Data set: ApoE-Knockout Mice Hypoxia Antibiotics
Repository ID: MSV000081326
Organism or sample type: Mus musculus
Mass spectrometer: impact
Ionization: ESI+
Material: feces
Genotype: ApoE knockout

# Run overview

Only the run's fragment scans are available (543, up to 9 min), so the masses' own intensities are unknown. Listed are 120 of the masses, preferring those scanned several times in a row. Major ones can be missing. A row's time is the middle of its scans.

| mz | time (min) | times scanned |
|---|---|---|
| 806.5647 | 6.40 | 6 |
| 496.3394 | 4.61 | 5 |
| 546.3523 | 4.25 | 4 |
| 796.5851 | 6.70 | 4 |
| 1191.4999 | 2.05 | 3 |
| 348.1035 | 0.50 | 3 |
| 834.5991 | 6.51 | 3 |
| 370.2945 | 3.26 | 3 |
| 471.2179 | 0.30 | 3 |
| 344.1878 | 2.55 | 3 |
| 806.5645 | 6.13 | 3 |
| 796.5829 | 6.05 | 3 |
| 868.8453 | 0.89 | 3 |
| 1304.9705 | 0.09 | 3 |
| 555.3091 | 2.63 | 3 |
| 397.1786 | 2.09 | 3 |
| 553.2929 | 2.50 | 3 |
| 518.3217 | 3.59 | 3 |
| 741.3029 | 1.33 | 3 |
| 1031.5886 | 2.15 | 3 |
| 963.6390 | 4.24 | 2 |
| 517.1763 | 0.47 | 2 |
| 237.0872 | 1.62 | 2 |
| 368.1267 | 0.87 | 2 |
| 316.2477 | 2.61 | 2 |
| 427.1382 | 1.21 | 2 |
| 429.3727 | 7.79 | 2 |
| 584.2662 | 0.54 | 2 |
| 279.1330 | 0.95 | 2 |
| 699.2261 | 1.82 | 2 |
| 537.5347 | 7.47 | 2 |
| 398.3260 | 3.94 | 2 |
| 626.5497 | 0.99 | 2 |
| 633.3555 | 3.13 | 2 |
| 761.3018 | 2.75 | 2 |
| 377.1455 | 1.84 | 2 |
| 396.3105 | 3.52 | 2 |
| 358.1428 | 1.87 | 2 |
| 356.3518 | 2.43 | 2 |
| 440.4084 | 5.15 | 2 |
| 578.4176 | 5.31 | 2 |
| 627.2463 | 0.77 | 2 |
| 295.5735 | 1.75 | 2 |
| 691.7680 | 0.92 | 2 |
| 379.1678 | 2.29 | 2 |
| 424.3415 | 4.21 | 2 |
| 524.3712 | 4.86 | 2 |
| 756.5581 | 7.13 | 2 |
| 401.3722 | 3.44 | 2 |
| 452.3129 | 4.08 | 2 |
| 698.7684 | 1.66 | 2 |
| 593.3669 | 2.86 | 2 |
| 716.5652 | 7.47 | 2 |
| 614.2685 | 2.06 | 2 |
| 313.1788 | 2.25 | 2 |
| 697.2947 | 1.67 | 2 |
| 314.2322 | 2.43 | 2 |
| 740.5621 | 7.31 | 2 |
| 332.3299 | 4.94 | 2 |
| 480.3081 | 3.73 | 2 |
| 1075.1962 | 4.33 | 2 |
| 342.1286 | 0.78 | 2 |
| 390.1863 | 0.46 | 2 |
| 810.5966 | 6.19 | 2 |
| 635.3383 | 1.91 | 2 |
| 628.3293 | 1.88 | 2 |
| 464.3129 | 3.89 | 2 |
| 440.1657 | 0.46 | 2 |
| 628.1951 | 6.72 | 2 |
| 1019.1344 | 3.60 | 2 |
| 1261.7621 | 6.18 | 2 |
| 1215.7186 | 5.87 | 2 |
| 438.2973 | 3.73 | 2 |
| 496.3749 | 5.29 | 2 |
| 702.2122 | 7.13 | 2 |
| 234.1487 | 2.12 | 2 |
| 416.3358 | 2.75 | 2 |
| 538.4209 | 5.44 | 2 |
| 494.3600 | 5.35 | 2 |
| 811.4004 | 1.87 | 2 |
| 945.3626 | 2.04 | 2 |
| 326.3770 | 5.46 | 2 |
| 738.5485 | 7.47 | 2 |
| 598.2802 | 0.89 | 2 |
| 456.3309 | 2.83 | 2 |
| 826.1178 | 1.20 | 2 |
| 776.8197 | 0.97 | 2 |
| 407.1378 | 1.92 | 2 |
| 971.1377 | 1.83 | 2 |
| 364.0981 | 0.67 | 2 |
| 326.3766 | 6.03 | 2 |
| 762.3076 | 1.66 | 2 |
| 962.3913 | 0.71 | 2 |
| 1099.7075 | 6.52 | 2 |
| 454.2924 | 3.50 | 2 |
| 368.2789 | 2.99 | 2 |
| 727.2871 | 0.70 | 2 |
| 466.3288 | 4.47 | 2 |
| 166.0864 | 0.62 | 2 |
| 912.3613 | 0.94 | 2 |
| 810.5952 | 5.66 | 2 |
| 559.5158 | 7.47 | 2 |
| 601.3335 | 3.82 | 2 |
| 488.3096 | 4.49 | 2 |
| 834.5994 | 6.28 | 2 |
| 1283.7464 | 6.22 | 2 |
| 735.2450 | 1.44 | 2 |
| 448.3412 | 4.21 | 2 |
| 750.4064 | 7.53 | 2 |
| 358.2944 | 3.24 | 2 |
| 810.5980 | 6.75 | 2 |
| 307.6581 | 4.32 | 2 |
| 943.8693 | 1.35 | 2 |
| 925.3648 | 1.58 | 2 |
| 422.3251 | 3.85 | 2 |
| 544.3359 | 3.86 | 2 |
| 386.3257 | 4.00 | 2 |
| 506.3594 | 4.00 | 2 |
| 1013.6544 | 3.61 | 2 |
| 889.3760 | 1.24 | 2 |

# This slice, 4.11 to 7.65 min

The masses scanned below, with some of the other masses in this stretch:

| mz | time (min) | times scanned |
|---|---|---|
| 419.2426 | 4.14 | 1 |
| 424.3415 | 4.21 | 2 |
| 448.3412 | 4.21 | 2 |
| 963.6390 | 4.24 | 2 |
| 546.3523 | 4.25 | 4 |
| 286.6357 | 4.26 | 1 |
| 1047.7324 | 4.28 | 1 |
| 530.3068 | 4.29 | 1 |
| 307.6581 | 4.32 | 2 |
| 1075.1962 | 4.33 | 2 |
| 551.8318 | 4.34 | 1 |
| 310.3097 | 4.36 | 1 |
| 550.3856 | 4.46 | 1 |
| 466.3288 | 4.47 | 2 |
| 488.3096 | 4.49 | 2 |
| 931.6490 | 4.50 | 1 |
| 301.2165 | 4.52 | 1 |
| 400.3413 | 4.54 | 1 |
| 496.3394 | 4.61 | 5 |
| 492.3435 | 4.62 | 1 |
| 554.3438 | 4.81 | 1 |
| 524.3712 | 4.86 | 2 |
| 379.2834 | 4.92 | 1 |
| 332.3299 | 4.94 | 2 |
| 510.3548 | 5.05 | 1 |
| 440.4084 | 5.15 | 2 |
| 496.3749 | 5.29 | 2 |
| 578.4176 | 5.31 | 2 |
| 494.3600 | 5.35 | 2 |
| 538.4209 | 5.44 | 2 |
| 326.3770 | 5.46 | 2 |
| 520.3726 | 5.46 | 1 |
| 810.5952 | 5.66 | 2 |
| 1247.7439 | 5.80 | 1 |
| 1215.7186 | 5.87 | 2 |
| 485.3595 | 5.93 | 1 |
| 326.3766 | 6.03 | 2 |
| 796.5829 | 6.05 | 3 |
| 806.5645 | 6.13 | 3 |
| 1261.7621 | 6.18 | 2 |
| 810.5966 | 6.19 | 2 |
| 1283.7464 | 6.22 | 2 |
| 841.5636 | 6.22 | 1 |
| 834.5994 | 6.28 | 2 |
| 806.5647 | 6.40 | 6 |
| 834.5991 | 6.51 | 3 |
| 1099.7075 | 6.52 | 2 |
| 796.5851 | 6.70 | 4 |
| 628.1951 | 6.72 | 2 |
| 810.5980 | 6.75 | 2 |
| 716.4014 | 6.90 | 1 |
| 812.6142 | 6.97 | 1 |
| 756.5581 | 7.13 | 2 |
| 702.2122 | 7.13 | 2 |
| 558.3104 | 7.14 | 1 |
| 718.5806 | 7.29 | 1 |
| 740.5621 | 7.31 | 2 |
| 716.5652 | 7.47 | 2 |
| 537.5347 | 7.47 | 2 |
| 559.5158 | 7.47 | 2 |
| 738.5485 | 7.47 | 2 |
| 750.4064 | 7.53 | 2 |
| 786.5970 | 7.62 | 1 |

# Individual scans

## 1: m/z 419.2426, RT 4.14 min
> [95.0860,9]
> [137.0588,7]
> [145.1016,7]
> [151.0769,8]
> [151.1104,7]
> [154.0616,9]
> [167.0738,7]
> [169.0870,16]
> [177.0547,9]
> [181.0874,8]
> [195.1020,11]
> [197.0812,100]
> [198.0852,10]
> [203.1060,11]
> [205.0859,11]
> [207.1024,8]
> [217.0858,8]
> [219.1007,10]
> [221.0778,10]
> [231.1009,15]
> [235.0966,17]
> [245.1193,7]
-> The ion is C24H35O6+. Class: Prenol lipids.

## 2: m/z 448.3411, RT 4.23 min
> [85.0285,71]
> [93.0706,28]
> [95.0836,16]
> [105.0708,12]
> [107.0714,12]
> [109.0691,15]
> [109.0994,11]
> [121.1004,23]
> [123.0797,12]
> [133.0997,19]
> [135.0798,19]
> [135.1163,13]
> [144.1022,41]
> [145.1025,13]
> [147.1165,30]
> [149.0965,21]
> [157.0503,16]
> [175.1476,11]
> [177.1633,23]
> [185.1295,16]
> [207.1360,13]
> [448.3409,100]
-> The ion is C27H46NO4+.

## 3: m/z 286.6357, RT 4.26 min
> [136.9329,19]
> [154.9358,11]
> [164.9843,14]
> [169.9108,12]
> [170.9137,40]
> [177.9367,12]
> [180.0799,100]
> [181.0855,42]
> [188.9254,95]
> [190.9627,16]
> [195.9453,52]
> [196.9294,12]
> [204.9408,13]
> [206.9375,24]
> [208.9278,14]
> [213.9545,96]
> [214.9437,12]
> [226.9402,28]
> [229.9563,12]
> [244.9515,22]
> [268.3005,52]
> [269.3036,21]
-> Reads as inorganic or metal-containing ion.

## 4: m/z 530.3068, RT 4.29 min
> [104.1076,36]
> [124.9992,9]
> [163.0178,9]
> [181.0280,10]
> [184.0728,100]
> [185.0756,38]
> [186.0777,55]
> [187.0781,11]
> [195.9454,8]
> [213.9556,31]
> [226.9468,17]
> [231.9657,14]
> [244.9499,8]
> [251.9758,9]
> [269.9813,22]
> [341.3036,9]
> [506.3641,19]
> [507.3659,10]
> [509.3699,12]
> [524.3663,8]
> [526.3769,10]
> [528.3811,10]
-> By mass alone: 104.1076 C5H14NO+. Often a marker: 104.1076 (choline); isomers are possible. No confident formula. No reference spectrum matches.

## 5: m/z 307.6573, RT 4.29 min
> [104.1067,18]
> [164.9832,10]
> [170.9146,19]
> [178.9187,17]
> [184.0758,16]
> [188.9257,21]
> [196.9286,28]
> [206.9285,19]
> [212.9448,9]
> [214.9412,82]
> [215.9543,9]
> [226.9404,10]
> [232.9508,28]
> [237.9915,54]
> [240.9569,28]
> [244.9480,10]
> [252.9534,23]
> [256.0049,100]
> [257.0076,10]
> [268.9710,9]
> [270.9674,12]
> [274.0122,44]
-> By mass alone: 104.1067 C5H14NO+. Often a marker: 104.1067 (choline); isomers are possible. No confident formula. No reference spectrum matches.

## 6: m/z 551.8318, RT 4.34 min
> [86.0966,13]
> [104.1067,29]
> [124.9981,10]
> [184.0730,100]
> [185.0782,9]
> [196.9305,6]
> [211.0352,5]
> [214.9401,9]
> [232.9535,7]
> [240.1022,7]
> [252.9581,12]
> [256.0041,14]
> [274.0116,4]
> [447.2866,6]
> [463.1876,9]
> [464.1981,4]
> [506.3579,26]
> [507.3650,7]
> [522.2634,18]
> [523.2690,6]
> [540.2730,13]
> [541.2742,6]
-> By mass alone: 104.1067 C5H14NO+, 86.0966 C5H12N+. Often a marker: 104.1067 (choline); isomers are possible. No confident formula. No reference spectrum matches.

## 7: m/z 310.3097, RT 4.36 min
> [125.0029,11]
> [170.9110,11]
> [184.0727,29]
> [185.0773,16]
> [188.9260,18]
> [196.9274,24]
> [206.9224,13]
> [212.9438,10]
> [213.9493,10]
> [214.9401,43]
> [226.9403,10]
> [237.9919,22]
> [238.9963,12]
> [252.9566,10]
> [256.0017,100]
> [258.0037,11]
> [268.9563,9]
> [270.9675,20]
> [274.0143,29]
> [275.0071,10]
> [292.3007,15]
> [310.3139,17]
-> Best ion formula, uncertain: C20H40NO+. Much of the strong signal is not assigned to this ion.

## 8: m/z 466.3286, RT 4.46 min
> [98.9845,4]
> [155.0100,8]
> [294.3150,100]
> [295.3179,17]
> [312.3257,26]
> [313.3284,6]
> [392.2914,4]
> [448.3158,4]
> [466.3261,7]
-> The ion is C23H49NO6P+. Class: Glycerophospholipids.

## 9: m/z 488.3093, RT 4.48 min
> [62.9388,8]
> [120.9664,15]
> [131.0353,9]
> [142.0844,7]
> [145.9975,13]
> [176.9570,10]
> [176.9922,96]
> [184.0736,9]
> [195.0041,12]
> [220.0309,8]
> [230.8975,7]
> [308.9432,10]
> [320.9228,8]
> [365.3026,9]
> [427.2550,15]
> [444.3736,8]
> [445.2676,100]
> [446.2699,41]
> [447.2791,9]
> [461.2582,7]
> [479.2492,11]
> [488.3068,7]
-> Likely the lipid LPE O-18:1 (C23H48NO6P, [M+Na]+).

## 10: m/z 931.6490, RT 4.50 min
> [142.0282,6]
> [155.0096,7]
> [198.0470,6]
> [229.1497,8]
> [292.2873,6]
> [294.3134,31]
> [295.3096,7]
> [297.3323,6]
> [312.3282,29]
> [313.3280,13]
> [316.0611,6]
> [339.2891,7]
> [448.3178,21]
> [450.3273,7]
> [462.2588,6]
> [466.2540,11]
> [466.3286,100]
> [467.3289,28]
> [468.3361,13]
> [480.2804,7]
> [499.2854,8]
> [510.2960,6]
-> Elutes with scan 9, and together they fit one molecule, C23H48NO6P, as [M+Na]+ there and [2M+H]+ here. So this ion is probably C46H97N2O12P2+.

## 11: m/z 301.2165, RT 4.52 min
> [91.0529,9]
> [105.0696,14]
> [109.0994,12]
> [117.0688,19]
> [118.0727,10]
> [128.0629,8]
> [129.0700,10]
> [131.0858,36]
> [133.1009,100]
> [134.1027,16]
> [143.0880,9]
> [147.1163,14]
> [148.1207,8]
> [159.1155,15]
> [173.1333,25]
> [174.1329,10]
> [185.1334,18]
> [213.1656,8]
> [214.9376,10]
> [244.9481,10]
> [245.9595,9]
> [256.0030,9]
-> The ion is C20H29O2+.

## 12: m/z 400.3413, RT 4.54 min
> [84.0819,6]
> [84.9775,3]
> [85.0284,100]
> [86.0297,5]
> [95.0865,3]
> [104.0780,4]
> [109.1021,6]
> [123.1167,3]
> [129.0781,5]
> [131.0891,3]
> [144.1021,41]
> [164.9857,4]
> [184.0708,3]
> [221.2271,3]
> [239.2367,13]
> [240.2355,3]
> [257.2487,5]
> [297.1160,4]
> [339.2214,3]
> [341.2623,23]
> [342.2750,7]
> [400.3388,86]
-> The ion is C23H46NO4+. Class: Fatty Acyls. This scan alone may not settle the call.

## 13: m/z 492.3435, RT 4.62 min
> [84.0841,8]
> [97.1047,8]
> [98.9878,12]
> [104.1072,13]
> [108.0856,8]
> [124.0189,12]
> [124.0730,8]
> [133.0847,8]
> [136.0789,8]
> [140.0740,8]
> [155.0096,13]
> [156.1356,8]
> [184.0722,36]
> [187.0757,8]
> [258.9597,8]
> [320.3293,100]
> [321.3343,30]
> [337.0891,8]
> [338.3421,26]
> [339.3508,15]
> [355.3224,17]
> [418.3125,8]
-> Best ion formula, uncertain: C25H51NO6P+.

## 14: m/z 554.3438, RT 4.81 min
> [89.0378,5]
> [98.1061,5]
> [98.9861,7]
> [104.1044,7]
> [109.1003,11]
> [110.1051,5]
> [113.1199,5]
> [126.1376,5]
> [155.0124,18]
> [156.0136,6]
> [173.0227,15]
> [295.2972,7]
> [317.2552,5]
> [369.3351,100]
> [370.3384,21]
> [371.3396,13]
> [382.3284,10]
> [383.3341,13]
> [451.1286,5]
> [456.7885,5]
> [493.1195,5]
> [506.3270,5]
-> The ion is C26H53NO9P+. Class: Glycerophospholipids.

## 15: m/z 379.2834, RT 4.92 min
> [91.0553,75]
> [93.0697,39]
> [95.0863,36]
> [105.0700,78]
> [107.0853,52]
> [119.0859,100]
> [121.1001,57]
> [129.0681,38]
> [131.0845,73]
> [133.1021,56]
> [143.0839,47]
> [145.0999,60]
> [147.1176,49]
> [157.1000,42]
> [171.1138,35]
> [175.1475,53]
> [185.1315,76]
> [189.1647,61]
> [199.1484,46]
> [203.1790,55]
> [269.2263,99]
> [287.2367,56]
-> Likely formula C23H38O4 ([M+H]+, ion C23H39O4+). Class: Glycerolipids.

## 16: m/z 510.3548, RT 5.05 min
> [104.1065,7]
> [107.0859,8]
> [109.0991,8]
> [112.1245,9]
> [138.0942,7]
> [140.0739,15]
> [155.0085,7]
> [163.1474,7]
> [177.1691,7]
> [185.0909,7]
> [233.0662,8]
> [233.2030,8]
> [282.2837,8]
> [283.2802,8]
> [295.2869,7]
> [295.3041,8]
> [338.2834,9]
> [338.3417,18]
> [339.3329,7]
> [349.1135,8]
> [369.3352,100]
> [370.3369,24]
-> Fragments are those of a lysophosphatidylethanolamine. Mass fits LPE 20:0, C25H52NO7P, as [M+H]+.

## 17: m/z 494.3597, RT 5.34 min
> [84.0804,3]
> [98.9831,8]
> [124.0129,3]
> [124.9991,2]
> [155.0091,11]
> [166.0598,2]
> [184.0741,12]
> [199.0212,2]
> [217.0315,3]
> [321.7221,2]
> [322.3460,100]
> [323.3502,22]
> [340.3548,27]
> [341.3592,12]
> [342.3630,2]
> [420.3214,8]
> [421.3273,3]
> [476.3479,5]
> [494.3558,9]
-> [M+H]+ of LPE O-20:1, C25H52NO6P.

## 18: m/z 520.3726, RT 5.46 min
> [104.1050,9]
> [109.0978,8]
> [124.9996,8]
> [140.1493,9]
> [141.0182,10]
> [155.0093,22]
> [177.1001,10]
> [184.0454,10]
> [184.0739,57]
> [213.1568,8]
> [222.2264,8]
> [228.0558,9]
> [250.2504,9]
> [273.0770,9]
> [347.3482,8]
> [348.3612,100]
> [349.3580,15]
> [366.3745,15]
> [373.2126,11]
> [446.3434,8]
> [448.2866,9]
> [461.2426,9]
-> Best ion formula, uncertain: C27H55NO6P+. This scan alone may not settle the call.

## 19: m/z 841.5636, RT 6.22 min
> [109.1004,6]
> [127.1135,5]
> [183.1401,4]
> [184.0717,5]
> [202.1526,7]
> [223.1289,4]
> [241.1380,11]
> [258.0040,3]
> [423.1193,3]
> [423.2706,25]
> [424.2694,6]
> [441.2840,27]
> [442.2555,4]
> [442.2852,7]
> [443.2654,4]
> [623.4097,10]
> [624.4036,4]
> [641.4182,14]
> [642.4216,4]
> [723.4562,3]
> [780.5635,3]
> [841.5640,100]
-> Best ion formula, uncertain: C44H82NaO13+. This scan alone may not settle the call.

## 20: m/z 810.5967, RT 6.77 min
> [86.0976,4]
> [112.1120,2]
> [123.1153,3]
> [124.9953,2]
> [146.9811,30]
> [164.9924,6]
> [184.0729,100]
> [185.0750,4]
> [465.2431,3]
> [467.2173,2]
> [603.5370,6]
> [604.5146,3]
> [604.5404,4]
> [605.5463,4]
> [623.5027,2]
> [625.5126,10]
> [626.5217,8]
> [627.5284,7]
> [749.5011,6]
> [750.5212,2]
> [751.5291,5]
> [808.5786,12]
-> Likely formula C46H84NO8P ([M+H]+, ion C46H85NO8P+). Class: Glycerophospholipids.

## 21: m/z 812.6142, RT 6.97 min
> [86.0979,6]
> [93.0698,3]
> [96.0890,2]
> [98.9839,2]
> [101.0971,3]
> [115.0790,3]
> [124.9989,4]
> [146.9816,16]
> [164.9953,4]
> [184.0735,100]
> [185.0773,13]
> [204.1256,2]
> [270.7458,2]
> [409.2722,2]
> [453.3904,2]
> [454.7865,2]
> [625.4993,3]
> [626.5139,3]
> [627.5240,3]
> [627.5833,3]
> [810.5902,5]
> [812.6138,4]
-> Likely formula C46H86NO8P ([M+H]+, ion C46H87NO8P+).

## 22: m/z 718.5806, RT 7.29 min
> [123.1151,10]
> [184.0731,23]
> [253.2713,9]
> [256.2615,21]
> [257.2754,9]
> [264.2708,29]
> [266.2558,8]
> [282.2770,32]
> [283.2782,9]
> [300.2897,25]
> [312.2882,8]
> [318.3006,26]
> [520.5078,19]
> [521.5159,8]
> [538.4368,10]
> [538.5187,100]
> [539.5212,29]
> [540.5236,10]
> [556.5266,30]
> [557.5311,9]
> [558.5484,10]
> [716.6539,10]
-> Likely formula C40H79NO9 ([M+H]+, ion C40H80NO9+). Class: Fatty Acyls.

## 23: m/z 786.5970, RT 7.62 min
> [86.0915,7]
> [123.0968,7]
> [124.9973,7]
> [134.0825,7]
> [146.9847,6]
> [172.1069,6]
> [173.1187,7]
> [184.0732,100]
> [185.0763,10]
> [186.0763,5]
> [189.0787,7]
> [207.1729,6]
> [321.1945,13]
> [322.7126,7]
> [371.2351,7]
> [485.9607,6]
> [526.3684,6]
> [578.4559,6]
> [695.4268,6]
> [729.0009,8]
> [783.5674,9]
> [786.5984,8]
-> The ion is C44H85NO8P+.

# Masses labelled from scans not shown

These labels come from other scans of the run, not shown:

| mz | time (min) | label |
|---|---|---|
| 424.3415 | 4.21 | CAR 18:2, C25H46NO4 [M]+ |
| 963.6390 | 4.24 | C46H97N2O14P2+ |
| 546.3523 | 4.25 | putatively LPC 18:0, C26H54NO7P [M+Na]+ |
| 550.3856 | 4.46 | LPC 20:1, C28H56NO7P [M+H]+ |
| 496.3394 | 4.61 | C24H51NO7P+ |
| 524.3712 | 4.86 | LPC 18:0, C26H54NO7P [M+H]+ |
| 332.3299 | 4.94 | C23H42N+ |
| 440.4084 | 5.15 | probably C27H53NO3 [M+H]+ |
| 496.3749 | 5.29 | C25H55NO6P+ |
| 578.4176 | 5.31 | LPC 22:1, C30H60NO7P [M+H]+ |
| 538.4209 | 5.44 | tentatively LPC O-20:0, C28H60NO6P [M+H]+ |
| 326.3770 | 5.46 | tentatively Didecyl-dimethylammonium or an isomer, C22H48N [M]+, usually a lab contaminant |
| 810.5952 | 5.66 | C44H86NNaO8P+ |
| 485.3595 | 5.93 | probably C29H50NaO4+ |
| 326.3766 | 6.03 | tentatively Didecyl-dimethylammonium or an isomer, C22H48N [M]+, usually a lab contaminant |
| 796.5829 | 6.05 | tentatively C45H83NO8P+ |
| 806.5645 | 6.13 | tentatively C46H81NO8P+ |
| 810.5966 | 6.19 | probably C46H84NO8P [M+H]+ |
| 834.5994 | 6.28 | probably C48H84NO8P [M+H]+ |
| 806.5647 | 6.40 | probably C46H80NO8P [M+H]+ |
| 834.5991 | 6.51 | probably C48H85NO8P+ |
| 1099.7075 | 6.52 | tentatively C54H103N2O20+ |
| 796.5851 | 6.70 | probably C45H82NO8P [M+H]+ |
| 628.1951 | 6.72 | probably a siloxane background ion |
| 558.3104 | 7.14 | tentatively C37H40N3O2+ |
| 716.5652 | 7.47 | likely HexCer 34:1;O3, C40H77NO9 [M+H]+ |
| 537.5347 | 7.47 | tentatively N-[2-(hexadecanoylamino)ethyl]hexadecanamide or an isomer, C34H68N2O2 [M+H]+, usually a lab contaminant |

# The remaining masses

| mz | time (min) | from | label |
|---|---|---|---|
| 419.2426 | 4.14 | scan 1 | C24H35O6+ |
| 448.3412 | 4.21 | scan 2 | C27H46NO4+ |
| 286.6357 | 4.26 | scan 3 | probably an inorganic or metal-containing ion |
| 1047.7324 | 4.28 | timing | probably [2M+H]+ of the molecule that gives 546.3523 (putatively LPC 18:0) |
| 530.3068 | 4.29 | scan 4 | not assigned |
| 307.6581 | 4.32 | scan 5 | not assigned |
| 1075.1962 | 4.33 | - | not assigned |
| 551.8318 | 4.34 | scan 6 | not assigned |
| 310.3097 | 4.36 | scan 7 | tentatively C20H40NO+ (the spectrum may be mixed) |
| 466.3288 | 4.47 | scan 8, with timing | probably [M+H]+ of the molecule that gives 488.3096 (likely LPE O-18:1) |
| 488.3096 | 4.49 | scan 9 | likely LPE O-18:1, C23H48NO6P [M+Na]+ |
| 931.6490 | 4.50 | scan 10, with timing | probably [2M+H]+ of the molecule that gives 488.3096 (likely LPE O-18:1) |
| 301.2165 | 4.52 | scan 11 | C20H29O2+ |
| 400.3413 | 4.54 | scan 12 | probably C23H46NO4+ |
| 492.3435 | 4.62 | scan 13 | tentatively C25H51NO6P+ |
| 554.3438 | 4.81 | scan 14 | C26H53NO9P+ |
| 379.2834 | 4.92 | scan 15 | probably C23H38O4 [M+H]+ |
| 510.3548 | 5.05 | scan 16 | LPE 20:0, C25H52NO7P [M+H]+ |
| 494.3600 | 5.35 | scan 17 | LPE O-20:1, C25H52NO6P [M+H]+ |
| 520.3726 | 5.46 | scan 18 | tentatively C27H55NO6P+ |
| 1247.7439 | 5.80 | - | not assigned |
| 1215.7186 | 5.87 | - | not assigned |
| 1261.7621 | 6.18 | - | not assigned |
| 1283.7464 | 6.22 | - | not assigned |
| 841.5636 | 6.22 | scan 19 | tentatively C44H82NaO13+ |
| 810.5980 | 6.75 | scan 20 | probably C46H84NO8P [M+H]+ |
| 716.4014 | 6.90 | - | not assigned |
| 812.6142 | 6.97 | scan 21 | probably C46H86NO8P [M+H]+ |
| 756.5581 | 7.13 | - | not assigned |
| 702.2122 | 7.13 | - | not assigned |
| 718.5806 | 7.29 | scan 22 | probably C40H79NO9 [M+H]+ |
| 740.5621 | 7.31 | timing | probably [M+Na]+ of the molecule that gives 718.5806 (C40H79NO9) |
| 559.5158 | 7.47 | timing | probably [M+Na]+ of the molecule that gives 537.5347 (tentatively N-[2-(hexadecanoylamino)ethyl]hexadecanamide or an isomer), usually a lab contaminant |
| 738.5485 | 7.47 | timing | probably [M+Na]+ of the molecule that gives 716.5652 (likely HexCer 34:1;O3) |
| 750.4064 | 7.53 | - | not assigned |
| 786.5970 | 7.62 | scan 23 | C44H85NO8P+ |

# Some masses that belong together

- At 4.25 min, 2 masses probably come from one molecule, putatively LPC 18:0 (C26H54NO7P): 546.3523 [M+Na]+ and 1047.7324 [2M+H]+.
- At 4.49 min, 3 masses probably come from one molecule, likely LPE O-18:1 (C23H48NO6P): 488.3096 [M+Na]+, 466.3288 [M+H]+ and 931.6490 [2M+H]+.
- At 7.29 min, 2 masses probably come from one molecule, C40H79NO9: 718.5806 [M+H]+ and 740.5621 [M+Na]+.
- At 7.47 min, 2 masses probably come from one molecule, likely HexCer 34:1;O3 (C40H77NO9): 716.5652 [M+H]+ and 738.5485 [M+Na]+.
- At 7.47 min, 2 masses probably come from one molecule, tentatively N-[2-(hexadecanoylamino)ethyl]hexadecanamide or an isomer (C34H68N2O2), usually a lab contaminant: 537.5347 [M+H]+ and 559.5158 [M+Na]+.